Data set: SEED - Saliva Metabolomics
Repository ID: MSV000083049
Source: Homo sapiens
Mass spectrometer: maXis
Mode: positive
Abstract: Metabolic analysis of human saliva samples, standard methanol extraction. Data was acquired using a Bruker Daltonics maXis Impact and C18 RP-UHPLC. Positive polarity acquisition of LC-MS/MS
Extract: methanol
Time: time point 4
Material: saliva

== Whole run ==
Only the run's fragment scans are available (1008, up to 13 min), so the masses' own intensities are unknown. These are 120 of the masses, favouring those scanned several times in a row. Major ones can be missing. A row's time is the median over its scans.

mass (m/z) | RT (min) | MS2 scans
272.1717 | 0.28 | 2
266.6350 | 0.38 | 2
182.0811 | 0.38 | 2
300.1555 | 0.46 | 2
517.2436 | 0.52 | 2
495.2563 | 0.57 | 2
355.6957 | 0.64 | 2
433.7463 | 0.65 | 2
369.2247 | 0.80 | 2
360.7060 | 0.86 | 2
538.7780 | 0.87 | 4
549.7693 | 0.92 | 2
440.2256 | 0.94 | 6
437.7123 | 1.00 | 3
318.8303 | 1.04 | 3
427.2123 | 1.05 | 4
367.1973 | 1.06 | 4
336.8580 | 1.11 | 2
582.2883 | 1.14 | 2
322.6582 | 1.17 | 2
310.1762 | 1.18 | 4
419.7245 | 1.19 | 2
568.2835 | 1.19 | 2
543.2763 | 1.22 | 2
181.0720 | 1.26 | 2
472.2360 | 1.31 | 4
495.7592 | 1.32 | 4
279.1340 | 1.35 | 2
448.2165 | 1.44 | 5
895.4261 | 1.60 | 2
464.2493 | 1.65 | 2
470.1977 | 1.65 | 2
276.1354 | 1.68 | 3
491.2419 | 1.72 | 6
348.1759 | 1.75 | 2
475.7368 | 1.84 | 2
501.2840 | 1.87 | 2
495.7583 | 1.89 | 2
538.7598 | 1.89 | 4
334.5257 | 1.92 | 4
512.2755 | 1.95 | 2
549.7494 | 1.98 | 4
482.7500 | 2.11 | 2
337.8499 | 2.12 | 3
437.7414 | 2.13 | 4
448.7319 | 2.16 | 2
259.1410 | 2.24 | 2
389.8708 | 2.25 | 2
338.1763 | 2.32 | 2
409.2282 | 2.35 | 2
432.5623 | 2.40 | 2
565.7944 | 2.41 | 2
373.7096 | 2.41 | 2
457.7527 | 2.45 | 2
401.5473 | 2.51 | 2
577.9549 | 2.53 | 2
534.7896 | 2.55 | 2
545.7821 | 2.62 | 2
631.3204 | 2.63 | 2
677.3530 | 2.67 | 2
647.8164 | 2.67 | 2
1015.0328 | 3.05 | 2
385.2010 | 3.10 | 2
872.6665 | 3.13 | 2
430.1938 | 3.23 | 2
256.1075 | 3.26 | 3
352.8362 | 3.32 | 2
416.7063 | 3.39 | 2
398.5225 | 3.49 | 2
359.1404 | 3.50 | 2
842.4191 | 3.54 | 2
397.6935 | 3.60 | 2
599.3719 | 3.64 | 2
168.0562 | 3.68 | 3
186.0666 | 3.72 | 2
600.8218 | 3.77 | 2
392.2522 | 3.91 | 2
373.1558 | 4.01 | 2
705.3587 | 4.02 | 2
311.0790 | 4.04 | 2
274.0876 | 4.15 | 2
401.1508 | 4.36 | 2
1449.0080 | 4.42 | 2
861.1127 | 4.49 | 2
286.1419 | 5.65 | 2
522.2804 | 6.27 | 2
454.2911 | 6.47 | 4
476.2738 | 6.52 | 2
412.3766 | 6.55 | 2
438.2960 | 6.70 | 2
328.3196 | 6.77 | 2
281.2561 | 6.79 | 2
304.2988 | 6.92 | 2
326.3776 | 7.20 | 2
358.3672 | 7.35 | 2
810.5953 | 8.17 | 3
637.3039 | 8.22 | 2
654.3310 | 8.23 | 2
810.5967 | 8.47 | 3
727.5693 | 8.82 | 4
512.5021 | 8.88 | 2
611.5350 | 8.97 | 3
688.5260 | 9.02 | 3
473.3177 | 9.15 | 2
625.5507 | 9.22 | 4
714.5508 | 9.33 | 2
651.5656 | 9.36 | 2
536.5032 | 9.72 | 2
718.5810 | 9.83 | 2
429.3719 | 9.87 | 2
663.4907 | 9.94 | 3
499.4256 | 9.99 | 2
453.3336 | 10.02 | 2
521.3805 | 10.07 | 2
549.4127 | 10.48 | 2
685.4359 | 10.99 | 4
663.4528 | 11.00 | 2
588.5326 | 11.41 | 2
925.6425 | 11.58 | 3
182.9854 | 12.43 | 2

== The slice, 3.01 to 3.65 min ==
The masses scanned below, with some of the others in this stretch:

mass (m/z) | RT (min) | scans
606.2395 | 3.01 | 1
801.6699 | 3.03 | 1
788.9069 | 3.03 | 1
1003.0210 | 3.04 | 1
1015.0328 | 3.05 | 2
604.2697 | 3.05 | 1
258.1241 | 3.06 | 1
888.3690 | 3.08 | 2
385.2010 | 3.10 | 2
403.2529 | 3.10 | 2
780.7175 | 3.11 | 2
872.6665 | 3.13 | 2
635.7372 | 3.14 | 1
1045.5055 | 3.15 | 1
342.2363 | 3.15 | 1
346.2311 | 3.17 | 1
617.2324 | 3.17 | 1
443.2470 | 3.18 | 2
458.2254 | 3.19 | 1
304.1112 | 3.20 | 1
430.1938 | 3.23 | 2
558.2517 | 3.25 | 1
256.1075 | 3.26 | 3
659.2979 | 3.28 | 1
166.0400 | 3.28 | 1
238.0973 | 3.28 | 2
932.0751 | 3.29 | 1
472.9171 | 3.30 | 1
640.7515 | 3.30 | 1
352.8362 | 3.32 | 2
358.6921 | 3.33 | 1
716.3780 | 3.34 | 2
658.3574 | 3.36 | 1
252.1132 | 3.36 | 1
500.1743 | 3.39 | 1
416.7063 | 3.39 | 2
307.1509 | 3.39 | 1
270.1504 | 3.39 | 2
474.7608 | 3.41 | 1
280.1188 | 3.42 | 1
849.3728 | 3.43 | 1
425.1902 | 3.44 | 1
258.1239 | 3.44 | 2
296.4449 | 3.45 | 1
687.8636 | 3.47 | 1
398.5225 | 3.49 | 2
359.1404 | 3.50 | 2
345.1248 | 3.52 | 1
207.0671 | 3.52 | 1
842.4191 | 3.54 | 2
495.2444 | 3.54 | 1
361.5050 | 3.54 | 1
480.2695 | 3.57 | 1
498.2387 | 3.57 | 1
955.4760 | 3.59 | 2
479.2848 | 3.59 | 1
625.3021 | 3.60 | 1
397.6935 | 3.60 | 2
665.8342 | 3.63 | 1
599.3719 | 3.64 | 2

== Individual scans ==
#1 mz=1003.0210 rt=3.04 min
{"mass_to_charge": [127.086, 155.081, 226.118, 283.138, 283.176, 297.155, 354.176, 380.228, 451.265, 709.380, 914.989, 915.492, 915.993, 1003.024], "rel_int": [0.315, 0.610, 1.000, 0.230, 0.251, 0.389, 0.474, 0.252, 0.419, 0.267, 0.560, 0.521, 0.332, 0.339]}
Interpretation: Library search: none. No confident formula.

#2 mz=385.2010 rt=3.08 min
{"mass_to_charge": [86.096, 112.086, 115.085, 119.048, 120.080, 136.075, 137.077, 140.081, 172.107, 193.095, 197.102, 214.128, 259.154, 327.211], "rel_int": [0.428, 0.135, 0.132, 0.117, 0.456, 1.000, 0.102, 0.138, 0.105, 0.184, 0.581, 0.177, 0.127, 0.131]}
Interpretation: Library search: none. No confident formula. Low-mass fragments fit 120.080 C8H10N+, 115.085 C5H11N2O+, 86.096 C5H12N+.

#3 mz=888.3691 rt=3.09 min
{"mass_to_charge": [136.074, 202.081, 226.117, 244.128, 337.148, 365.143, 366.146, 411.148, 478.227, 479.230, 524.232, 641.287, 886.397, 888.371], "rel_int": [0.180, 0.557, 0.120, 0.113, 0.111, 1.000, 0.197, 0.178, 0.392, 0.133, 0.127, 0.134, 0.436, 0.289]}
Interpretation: Likely formula C39H53N9O15 ([M+H]+, ion C39H54N9O15+).
Peaks:
- 136.074 C8H10NO+
- 202.081 C7H12N3O4+
- 226.117 C10H16N3O3+
- 888.371 C39H54N9O15+ (precursor)
Possible structures for C39H53N9O15 [M+H]+ (probability):
- CC(C)CC(NC(=O)C(Cc1ccc(O)cc1)NC(=O)C(CC(N)=O)NC(=O)C(N)CO)C(=O)NC(Cc1ccc(O)cc1)C(=O)NC(CC(=O)O)C(=O)NC(CC(N)=O)C(=O)O (in silico) 0.15
- other 0.85

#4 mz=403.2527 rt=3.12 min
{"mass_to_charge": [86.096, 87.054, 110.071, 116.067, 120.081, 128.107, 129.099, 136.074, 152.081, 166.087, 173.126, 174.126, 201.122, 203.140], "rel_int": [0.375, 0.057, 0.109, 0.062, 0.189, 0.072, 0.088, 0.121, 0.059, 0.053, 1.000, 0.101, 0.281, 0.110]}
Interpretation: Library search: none. No confident formula. Low-mass fragments fit 120.081 C8H10N+, 87.054 C3H7N2O+, 86.096 C5H12N+.

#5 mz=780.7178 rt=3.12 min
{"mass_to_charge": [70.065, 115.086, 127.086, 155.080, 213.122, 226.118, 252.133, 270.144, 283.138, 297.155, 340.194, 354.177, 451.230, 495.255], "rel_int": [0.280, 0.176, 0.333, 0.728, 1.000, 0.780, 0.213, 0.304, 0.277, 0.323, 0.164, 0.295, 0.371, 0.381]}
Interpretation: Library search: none. No confident formula. Low-mass fragments fit 115.086 C5H11N2O+, 70.065 C4H8N+.

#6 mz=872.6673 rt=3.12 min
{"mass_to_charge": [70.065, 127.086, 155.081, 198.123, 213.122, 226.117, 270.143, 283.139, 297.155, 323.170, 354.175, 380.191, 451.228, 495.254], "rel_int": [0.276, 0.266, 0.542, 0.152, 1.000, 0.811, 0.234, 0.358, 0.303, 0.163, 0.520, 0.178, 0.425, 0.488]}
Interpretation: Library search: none. No confident formula. Low-mass fragments fit 70.065 C4H8N+.

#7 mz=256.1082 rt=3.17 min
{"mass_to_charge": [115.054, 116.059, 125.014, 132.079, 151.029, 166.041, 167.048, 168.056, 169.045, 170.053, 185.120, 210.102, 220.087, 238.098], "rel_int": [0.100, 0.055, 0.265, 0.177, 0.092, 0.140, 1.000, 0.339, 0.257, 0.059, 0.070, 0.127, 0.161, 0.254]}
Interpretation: Ion formula probably C13H19ClNO2+. Another ion of the same compound would help confirm this.
Peaks:
- 115.054 C9H7+
- 125.014 C7H6Cl+ loss of C6H13NO2
- 132.079 C9H10N+ loss of C4H9ClO2
- 166.041 C9H9ClN+ loss of C4H10O2
- 168.056 C9H11ClN+ loss of C4H8O2
- 210.102 C12H17ClN+ loss of CH2O2
- 220.087 C13H15ClN+ loss of 2 H2O
- 238.098 C13H17ClNO+ loss of H2O

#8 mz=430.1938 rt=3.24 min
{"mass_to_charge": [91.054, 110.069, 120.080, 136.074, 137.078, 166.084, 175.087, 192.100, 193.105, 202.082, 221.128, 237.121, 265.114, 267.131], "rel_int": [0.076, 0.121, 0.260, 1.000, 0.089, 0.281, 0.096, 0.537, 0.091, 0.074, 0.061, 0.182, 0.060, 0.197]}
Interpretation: [M+H]+ of C22H27N3O6; probably Tyr-Thr-Phe, CC(O)C(NC(=O)C(N)Cc1ccc(O)cc1)C(=O)NC(Cc1ccccc1)C(=O)O or a near isomer. Likely class: Carboxylic acids and derivatives.
Peaks:
- 91.054 C7H7+
- 120.080 C8H10N+
- 136.074 C8H10NO+
- 175.087 C10H11N2O+
- 192.100 C11H14NO2+
- 202.082 C7H12N3O4+
- 221.128 C12H17N2O2+
- 267.131 C13H19N2O4+ loss of C9H9NO2

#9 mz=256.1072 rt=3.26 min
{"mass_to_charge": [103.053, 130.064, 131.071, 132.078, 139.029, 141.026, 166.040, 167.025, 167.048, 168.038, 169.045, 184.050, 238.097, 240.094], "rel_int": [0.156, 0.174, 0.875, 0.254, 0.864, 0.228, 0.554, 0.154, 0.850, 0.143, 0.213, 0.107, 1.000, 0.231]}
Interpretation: [M+H]+ of C13H18ClNO2, probably Radafaxine, CC1NC(C)(C)COC1(O)c1cccc(Cl)c1. Likely class: Oxazinanes.
Peaks:
- 103.053 C8H7+ loss of C5H12ClNO2
- 130.064 C9H8N+
- 139.029 C8H8Cl+ loss of C5H11NO2
- 166.040 C9H9ClN+ loss of C4H10O2
- 167.025 C9H8ClO+ loss of C4H11NO
- 238.097 C13H17ClNO+ loss of H2O
Possible structures for C13H18ClNO2 [M+H]+ (probability):
- Radafaxine, CC1NC(C)(C)COC1(O)c1cccc(Cl)c1 0.77
- hydroxybupropion, CC(NC(C)(C)CO)C(=O)c1cccc(Cl)c1 0.12
- 2-(4-chlorophenyl)-3,5,5-trimethylmorpholin-2-ol, CC1NC(C)(C)COC1(O)c1ccc(Cl)cc1 0.04
- other 0.07

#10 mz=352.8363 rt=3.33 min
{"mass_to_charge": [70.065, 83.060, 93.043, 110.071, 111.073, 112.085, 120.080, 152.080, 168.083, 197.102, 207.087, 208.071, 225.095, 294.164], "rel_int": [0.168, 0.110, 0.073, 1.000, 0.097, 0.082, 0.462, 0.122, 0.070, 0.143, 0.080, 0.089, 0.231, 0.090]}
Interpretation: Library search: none. No confident formula. Low-mass fragments fit 120.080 C8H10N+, 83.060 C4H7N2+, 70.065 C4H8N+.

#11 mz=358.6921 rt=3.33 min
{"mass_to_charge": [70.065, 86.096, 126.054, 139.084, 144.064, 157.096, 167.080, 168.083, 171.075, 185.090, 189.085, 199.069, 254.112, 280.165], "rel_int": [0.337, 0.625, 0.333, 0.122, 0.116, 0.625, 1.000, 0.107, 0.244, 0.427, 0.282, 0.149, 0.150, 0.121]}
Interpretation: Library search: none. No confident formula. Low-mass fragments fit 86.096 C5H12N+, 70.065 C4H8N+.

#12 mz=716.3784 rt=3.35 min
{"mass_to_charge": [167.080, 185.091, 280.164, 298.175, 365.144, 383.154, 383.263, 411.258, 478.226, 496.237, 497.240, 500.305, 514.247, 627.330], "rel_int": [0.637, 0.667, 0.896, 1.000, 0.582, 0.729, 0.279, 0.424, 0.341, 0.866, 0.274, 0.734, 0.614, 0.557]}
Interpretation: Likely formula C31H53N7O12 ([M+H]+, ion C31H54N7O12+).
Peaks:
- 167.080 C8H11N2O2+
- 185.091 C8H13N2O3+
- 280.164 C14H22N3O3+
- 627.330 C28H47N6O10+ loss of C3H7NO2

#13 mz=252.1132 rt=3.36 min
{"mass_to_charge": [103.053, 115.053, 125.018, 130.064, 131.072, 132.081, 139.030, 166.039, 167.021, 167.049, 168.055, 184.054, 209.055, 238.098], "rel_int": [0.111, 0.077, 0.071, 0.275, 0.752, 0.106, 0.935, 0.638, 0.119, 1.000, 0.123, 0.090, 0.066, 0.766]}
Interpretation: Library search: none. No confident formula. Low-mass fragments fit 132.081 C9H10N+, 130.064 C9H8N+.

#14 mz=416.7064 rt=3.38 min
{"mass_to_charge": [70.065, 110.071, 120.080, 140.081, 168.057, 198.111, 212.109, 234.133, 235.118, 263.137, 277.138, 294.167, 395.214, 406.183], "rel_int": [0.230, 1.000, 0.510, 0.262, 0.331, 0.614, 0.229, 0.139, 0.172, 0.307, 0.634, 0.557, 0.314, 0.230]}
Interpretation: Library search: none. No confident formula. Low-mass fragments fit 70.065 C4H8N+.

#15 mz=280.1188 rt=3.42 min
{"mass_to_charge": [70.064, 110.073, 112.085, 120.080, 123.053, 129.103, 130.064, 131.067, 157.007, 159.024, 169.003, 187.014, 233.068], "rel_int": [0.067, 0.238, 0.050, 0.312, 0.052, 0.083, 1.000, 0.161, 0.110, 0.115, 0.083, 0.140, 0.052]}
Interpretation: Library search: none. No confident formula. Low-mass fragments fit 129.103 C6H13N2O+, 70.064 C4H8N+.

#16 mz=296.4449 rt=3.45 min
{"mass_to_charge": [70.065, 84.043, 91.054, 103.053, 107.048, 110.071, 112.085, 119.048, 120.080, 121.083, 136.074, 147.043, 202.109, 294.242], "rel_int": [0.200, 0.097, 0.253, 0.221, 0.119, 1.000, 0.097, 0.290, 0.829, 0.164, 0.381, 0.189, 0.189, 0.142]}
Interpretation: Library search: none. No confident formula. Low-mass fragments fit 91.054 C7H7+, 70.065 C4H8N+.

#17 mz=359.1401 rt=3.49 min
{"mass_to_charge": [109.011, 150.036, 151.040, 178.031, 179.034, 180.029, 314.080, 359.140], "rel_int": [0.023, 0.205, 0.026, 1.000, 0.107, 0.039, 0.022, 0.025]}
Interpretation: Tentatively CNCCN1C(=O)C(O)C(c2ccc(OC)cc2)Sc2ccccc21 or a related isomer (C19H22N2O3S, [M+H]+).
Peaks:
- 150.036 C8H8NS+
- 178.031 C9H8NOS+ loss of C10H15NO2
- 359.140 C19H23N2O3S+ (precursor)
Possible structures for C19H22N2O3S [M+H]+ (probability):
- CNCCN1C(=O)C(O)C(c2ccc(OC)cc2)Sc2ccccc21 0.31
- Deacetyl-O-demethyldiltiazem, CN(C)CCN1C(=O)C(O)C(c2ccc(O)cc2)Sc2ccccc21 0.24
- other 0.45

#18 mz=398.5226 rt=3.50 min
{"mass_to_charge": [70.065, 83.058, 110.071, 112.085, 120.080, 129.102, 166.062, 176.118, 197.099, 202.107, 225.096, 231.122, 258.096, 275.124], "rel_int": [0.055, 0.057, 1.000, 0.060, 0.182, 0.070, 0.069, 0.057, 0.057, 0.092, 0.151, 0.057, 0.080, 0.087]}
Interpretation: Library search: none. No confident formula. Low-mass fragments fit 120.080 C8H10N+, 70.065 C4H8N+.

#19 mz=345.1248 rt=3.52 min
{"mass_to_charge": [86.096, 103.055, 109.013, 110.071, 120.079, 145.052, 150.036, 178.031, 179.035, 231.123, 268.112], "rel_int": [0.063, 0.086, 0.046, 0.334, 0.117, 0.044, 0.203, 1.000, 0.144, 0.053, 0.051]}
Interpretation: [M+H]+ of C18H20N2O3S, probably CNCCN1C(=O)C(O)C(c2ccc(O)cc2)Sc2ccccc21. Likely class: Benzothiazepines.
Peaks:
- 86.096 C5H12N+
- 103.055 C8H7+
- 150.036 C8H8NS+ loss of C10H13NO3
- 178.031 C9H8NOS+ loss of C9H13NO2
Possible structures for C18H20N2O3S [M+H]+ (probability):
- CNCCN1C(=O)C(O)C(c2ccc(O)cc2)Sc2ccccc21 0.73
- other 0.27

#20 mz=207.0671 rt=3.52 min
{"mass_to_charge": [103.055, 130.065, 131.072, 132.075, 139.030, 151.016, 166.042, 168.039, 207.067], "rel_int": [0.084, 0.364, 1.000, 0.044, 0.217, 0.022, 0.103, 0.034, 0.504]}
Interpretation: Likely formula C11H11ClN2 ([M+H]+, ion C11H12ClN2+). Likely class: Azoles.
Peaks:
- 103.055 C8H7+ loss of C3H5ClN2
- 130.065 C9H8N+ loss of C2H4ClN
- 139.030 C8H8Cl+ loss of C3H4N2
- 166.042 C9H9ClN+ loss of C2H3N
- 207.067 C11H12ClN2+ (precursor)
Possible structures for C11H11ClN2 [M+H]+ (probability):
- 4-(4-chlorophenyl)-2,5-dimethyl-1H-imidazole, Cc1nc(-c2ccc(Cl)cc2)c(C)[nH]1 0.17
- 4-(3-chlorophenyl)-2,5-dimethyl-1H-imidazole, Cc1nc(-c2cccc(Cl)c2)c(C)[nH]1 0.10
- other 0.73

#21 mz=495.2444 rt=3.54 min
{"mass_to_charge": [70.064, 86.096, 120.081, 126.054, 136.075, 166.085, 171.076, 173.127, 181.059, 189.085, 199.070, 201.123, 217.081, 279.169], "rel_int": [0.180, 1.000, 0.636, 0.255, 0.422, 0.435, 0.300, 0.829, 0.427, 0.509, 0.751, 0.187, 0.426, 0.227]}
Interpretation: Likely formula C23H34N4O8 ([M+H]+, ion C23H35N4O8+). Likely class: Polypeptides.
Peaks:
- 70.064 C4H8N+
- 86.096 C5H12N+
- 120.081 C8H10N+
- 126.054 C6H8NO2+
- 136.075 C8H10NO+
- 166.085 C9H12NO2+
- 171.076 C7H11N2O3+
- 173.127 C8H17N2O2+
- 181.059 C8H9N2O3+
- 189.085 C7H13N2O4+
- 199.070 C8H11N2O4+
- 201.123 C9H17N2O3+
- 217.081 C8H13N2O5+
- 279.169 C15H23N2O3+
Possible structures for C23H34N4O8 [M+H]+ (probability):
- CC(C)CC(NC(=O)C(CO)NC(=O)C(N)CCC(=O)O)C(=O)NC(Cc1ccccc1)C(=O)O (in silico) 0.20
- other 0.80

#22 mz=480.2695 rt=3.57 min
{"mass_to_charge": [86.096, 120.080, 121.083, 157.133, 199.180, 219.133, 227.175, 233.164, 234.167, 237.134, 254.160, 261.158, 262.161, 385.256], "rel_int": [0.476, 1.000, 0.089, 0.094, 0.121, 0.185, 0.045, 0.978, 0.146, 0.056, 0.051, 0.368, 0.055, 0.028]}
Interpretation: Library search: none. No confident formula. Low-mass fragments fit 120.080 C8H10N+, 86.096 C5H12N+.

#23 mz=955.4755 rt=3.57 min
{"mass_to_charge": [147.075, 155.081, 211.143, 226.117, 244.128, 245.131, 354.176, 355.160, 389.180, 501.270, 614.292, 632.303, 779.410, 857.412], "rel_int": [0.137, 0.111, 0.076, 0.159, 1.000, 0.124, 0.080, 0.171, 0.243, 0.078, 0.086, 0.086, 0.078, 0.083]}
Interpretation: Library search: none. No confident formula. Low-mass fragments fit 147.075 C5H11N2O3+.

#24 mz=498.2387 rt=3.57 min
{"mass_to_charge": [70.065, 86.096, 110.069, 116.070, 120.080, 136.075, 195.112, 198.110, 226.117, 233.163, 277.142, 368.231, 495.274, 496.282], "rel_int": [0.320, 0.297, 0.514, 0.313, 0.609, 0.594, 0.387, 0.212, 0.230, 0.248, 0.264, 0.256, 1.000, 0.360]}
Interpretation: Ion formula probably C19H32N9O7+.
Peaks:
- 70.065 C4H8N+
- 86.096 C5H12N+
- 116.070 C5H10NO2+
- 120.080 C8H10N+
- 136.075 C8H10NO+
- 195.112 C10H15N2O2+
- 226.117 C10H16N3O3+
- 233.163 C14H21N2O+
- 368.231 C18H26N9+
Possible structures for C19H31N9O7 [M+H]+ (probability):
- N=C(N)NCCCC(NC(=O)C(N)Cc1cnc[nH]1)C(=O)NC(CCC(=O)O)C(=O)NCC(=O)O (in silico) 0.17
- other 0.83

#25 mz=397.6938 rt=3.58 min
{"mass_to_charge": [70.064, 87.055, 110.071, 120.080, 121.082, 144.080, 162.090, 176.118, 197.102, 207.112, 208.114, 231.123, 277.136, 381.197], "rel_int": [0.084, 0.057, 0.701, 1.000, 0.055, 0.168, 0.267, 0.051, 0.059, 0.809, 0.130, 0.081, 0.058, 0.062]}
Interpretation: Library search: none. No confident formula. Low-mass fragments fit 144.080 C10H10N+, 87.055 C3H7N2O+, 70.064 C4H8N+.

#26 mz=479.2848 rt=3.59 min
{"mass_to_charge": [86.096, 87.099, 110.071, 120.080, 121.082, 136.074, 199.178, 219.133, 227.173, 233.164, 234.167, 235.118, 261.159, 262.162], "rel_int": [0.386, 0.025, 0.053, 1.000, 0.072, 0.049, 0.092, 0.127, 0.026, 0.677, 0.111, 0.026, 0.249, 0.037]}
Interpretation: The ion is C24H39N4O6+. Likely class: Polypeptides.
Peaks:
- 86.096 C5H12N+
- 110.071 C5H8N3+
- 120.080 C8H10N+
- 136.074 C8H10NO+
- 199.178 C11H23N2O+
- 219.133 C9H19N2O4+
- 233.164 C14H21N2O+
- 261.159 C15H21N2O2+

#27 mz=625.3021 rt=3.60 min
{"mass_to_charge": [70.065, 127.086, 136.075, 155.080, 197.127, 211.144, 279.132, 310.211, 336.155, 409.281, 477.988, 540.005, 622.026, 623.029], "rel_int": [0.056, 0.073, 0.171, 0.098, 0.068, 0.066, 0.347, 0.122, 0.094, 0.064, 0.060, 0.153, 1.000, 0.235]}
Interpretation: Ion formula probably C29H45N4O11+. This scan alone may not settle the call. Much of the strong signal is not assigned to this ion.

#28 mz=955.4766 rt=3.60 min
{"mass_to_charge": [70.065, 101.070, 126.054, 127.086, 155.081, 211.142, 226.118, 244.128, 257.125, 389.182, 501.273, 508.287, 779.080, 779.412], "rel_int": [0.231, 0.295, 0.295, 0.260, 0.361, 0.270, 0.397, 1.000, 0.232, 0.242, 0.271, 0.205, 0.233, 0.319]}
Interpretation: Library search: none. No confident formula. Low-mass fragments fit 101.070 C4H9N2O+, 70.065 C4H8N+.

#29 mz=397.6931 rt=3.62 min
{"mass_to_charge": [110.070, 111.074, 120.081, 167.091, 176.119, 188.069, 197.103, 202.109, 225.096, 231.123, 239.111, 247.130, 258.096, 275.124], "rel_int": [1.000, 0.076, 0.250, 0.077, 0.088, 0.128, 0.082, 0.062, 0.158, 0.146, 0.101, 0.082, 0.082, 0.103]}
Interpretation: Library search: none. No confident formula. Low-mass fragments fit 120.081 C8H10N+.

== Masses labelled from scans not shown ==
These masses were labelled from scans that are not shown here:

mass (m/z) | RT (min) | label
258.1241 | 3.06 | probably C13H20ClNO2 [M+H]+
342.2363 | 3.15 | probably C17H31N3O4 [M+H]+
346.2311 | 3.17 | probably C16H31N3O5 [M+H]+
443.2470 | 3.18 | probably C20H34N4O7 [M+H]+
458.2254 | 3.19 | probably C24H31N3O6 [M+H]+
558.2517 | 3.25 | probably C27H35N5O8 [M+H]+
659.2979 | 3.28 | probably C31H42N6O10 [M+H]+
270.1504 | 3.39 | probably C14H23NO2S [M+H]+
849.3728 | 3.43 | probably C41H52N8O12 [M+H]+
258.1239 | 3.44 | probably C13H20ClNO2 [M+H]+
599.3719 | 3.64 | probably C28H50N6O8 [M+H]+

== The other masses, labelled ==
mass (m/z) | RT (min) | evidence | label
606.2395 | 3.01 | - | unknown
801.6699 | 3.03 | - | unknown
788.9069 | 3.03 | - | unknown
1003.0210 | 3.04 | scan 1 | unknown
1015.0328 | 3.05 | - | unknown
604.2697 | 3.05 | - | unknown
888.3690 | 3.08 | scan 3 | probably C39H53N9O15 [M+H]+
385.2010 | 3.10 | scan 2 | unknown
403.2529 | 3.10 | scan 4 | unknown
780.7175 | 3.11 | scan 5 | unknown
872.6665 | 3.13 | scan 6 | unknown
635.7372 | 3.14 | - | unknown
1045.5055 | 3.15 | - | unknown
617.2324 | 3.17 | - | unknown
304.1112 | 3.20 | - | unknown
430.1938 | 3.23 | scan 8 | likely Tyr-Thr-Phe or an isomer, C22H27N3O6 [M+H]+
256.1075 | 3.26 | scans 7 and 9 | likely Radafaxine, C13H18ClNO2 [M+H]+
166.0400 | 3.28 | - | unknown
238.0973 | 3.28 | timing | probably [M+H-H2O]+ of the molecule that gives 256.1075 (likely Radafaxine)
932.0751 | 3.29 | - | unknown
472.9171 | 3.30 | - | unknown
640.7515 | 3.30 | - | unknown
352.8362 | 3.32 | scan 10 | unknown
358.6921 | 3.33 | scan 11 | unknown
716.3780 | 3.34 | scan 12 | probably C31H53N7O12 [M+H]+
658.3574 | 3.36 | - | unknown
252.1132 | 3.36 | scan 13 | unknown
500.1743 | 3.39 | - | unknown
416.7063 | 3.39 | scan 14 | unknown
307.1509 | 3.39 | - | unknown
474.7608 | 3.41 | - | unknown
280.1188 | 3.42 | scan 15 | unknown
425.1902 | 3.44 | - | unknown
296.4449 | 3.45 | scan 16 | unknown
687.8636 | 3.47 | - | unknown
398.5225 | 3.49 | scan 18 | unknown
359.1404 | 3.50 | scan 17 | tentatively CNCCN1C(=O)C(O)C(c2ccc(OC)cc2)Sc2ccccc21 or an isomer, C19H22N2O3S [M+H]+
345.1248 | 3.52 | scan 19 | likely CNCCN1C(=O)C(O)C(c2ccc(O)cc2)Sc2ccccc21, C18H20N2O3S [M+H]+
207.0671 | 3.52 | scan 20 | probably C11H11ClN2 [M+H]+
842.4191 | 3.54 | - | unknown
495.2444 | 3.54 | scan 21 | probably C23H34N4O8 [M+H]+
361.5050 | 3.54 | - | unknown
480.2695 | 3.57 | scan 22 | unknown
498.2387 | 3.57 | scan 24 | tentatively C19H32N9O7+
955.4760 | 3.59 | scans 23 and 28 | unknown
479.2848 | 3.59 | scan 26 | C24H39N4O6+
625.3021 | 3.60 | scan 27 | tentatively C29H45N4O11+ (the spectrum may be mixed)
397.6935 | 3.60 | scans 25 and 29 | unknown
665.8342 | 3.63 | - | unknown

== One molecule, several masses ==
- At 3.26 min, 2 masses probably come from one molecule, likely Radafaxine (C13H18ClNO2): 256.1075 [M+H]+ and 238.0973 [M+H-H2O]+.